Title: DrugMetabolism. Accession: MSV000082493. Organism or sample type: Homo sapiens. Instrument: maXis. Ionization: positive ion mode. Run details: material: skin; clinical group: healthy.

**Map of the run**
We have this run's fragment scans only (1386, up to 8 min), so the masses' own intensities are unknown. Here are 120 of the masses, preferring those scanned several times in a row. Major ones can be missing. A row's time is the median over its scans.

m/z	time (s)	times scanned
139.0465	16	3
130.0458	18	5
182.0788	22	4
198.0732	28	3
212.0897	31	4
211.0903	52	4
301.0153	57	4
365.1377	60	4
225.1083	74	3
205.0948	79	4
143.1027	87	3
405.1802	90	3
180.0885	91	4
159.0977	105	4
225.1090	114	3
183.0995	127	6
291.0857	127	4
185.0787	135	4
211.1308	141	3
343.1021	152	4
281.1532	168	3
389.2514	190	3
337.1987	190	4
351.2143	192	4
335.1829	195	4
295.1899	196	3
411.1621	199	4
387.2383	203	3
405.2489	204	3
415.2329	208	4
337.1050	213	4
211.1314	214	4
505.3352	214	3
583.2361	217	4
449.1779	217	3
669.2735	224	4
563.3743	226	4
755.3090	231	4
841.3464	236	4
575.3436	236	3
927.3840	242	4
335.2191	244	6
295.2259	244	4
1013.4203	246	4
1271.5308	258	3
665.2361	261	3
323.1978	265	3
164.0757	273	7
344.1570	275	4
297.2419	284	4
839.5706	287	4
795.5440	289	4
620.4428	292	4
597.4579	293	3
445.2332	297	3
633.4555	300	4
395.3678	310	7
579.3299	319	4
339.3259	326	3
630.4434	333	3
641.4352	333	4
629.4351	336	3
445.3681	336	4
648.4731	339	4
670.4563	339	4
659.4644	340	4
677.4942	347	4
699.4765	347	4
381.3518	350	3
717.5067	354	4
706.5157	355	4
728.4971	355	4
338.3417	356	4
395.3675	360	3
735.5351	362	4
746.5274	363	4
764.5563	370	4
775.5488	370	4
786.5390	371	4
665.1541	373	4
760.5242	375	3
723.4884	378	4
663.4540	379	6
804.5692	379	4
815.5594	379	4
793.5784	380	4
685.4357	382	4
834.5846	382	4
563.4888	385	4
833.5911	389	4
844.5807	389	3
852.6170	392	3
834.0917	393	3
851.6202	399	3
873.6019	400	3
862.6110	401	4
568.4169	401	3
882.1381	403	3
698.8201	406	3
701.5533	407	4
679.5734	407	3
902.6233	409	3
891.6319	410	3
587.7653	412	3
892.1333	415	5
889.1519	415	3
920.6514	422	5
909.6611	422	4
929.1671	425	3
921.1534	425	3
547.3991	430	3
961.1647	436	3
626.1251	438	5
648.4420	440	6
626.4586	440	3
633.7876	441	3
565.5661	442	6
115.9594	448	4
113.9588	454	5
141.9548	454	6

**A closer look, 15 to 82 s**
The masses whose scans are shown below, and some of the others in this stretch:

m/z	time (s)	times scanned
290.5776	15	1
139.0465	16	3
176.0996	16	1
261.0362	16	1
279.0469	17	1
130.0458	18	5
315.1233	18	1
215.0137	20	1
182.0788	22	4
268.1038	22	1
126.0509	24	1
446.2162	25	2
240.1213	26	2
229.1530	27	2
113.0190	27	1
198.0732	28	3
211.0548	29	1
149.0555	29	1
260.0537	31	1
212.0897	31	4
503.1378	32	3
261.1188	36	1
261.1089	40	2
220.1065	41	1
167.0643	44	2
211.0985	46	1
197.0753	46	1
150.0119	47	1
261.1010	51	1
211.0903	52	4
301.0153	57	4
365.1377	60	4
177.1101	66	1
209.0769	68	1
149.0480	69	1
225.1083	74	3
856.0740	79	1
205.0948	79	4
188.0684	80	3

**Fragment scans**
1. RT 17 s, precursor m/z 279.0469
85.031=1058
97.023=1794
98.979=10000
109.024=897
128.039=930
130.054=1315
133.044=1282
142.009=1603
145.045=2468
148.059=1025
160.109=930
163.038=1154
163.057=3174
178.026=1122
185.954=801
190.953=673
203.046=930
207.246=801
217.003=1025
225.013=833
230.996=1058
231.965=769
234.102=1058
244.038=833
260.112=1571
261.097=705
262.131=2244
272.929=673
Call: Best ion formula, uncertain: C6H16O10P+. This ion alone may not settle the call. Much of the strong signal is not assigned to this ion.

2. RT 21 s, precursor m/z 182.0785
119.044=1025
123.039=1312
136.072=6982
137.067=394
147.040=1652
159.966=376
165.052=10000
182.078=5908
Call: Best ion formula, uncertain: C7H13NNaO3+. This scan alone may not settle the call. Estimated probability 0.84.
Peak formulas, by exact mass: 182.078 C7H13NNaO3+ (precursor); 165.052 C7H10NaO3+ (NH3 lost); 136.072 C6H11NNaO+ (CH2O2 lost)

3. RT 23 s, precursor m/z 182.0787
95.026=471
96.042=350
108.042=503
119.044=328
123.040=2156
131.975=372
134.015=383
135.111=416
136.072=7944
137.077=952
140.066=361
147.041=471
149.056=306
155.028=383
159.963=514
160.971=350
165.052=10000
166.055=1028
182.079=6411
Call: Best ion formula, uncertain: C7H13NNaO3+. This scan alone may not settle the call. Estimated probability 0.81.
Peak formulas, by exact mass: 182.079 C7H13NNaO3+ (precursor); 165.052 C7H10NaO3+ (NH3 lost); 136.072 C6H11NNaO+ (CH2O2 lost); 123.040 C5H8NaO2+ (C2H5NO lost); 108.042 C4H7NNaO+ (C3H6O2 lost)

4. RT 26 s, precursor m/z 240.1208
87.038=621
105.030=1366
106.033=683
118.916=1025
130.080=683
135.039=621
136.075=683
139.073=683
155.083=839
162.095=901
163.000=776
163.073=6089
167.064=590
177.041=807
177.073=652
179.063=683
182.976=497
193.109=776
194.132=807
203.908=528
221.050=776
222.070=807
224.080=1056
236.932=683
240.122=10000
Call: Best ion formula, uncertain: C10H19NNaO4+. This ion alone may not settle the call.

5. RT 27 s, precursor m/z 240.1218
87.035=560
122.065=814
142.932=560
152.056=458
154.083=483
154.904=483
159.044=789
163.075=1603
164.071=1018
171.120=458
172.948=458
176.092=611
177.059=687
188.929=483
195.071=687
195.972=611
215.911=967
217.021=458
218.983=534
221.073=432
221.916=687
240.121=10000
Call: The ion is C10H19NNaO4+. This ion alone may not settle the call.

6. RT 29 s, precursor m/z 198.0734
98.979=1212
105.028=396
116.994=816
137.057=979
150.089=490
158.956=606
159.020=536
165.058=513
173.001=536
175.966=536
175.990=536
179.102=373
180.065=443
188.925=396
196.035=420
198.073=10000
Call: Best ion formula, uncertain: C7H13NNaO4+. This scan alone may not settle the call.

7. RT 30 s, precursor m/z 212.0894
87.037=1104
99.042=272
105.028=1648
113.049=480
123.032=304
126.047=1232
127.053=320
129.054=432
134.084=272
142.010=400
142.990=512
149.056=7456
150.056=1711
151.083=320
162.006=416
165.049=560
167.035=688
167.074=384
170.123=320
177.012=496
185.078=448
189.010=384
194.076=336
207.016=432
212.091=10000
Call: C10H14NO4+; most likely C10H10O4 as [M+NH4]+. No structure assigned.

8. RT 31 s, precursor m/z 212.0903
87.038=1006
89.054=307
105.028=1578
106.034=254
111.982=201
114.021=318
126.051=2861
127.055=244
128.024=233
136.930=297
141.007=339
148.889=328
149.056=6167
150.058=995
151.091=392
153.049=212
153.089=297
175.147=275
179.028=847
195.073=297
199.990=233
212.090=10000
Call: C10H14NO4+; most likely C10H10O4 as [M+NH4]+. No structure assigned. Much of the strong signal is not assigned to this ion.

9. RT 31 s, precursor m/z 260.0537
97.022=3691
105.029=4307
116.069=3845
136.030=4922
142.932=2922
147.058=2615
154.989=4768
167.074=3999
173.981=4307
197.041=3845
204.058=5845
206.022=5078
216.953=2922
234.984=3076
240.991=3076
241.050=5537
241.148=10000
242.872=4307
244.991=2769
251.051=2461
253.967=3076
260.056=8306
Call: Neutral losses: 3 H2O to 206.022. Fragments with one fitting formula: 116.069 C5H10NO2+. Formula: undetermined. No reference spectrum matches.

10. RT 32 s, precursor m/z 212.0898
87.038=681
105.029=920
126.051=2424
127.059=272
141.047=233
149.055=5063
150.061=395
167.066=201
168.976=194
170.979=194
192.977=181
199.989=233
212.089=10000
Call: Best ion formula, uncertain: C10H14NO4+. This scan alone may not settle the call.

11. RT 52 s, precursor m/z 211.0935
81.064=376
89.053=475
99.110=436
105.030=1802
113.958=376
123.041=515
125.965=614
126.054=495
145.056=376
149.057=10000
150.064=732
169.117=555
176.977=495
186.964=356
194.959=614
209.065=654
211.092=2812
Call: Best ion formula, uncertain: C9H16NaO4+. This scan alone may not settle the call. Estimated probability 0.80.
Peak formulas, by exact mass: 211.092 C9H16NaO4+ (precursor); 149.057 C7H10NaO2+ (C2H6O2 lost); 123.041 C5H8NaO2+ (C4H8O2 lost); 105.030 C5H6NaO+

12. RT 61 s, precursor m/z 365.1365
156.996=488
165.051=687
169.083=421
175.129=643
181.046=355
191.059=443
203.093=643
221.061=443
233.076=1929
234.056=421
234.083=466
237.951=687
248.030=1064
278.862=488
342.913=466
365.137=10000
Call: The ion is C20H22NaO5+. This ion alone may not settle the call.

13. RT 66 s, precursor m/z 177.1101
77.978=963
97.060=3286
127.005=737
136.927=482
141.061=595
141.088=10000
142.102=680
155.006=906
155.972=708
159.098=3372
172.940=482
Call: Best ion formula, uncertain: C8H17O4+. This scan alone may not settle the call.

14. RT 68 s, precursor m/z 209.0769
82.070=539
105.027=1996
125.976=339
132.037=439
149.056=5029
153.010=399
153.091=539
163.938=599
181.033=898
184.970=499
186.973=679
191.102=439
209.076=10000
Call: Best ion formula, uncertain: C9H14NaO4+. This scan alone may not settle the call. Estimated probability 0.72.
Peak formulas, by exact mass: 209.076 C9H14NaO4+ (precursor); 149.056 C7H10NaO2+ (C2H4O2 lost)

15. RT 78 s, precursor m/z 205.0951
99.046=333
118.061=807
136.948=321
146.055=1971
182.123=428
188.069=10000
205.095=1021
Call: The ion is C11H13N2O2+. This scan alone may not settle the call. Estimated probability 0.97.
Chance of each structure for C11H12N2O2 [M+H]+: Tryptophan, NC(Cc1c[nH]c2ccccc12)C(=O)O 0.14; 2-(1H-indol-3-ylmethylamino)acetic acid, O=C(O)CNCc1c[nH]c2ccccc12 0.04; something else 0.82
Peak formulas, by exact mass: 205.095 C11H13N2O2+ (precursor); 188.069 C11H10NO2+ (NH3 lost)

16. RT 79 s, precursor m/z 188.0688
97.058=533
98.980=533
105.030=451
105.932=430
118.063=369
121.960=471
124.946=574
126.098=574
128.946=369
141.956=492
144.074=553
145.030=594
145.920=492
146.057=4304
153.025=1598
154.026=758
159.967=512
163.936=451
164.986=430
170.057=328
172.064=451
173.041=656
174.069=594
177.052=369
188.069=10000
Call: The ion is C11H10NO2+. This scan alone may not settle the call.

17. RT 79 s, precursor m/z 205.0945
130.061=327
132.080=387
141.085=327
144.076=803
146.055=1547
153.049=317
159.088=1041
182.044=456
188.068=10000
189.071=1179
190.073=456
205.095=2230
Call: Neutral losses: NH3 to 188.068, CH2O2 to 159.088. Formula candidates: C9H12F3N2+, score 0.29. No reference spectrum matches.

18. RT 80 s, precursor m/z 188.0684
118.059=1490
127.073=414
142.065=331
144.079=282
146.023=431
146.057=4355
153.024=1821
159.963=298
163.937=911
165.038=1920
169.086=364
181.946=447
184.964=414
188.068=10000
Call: Neutral losses: C2H2O to 146.057. Fragments with one fitting formula: 142.065 C10H8N+. Formula: undetermined. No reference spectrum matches.

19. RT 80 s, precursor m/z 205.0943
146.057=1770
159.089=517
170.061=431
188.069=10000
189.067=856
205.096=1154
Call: Formula candidates: C9H12F3N2+, score 0.29. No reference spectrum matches.

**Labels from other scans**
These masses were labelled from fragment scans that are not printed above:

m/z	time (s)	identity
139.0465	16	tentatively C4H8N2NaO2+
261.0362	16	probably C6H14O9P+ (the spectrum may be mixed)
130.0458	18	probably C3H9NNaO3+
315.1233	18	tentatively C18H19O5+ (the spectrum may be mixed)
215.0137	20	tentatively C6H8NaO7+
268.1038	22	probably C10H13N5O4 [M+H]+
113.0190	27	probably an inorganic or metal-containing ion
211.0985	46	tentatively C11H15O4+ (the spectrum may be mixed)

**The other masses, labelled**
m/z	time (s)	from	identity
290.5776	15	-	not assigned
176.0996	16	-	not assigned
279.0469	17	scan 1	tentatively C6H16O10P+ (the spectrum may be mixed)
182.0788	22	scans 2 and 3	tentatively C7H13NNaO3+
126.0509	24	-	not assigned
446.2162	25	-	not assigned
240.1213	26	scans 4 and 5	tentatively C10H19NNaO4+
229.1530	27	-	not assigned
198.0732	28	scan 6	tentatively C7H13NNaO4+
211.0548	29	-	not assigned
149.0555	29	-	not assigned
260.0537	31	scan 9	not assigned
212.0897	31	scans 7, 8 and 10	probably C10H10O4 [M+NH4]+
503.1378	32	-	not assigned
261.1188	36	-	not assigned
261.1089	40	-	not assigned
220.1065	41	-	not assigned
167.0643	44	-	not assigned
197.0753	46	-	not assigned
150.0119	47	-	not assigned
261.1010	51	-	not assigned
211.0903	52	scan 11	tentatively C9H16NaO4+
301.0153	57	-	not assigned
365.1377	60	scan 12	probably C20H22NaO5+
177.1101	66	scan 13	tentatively C8H17O4+
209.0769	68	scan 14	tentatively C9H14NaO4+
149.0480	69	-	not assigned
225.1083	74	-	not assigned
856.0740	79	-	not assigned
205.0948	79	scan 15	probably C11H13N2O2+
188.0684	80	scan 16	probably C11H10NO2+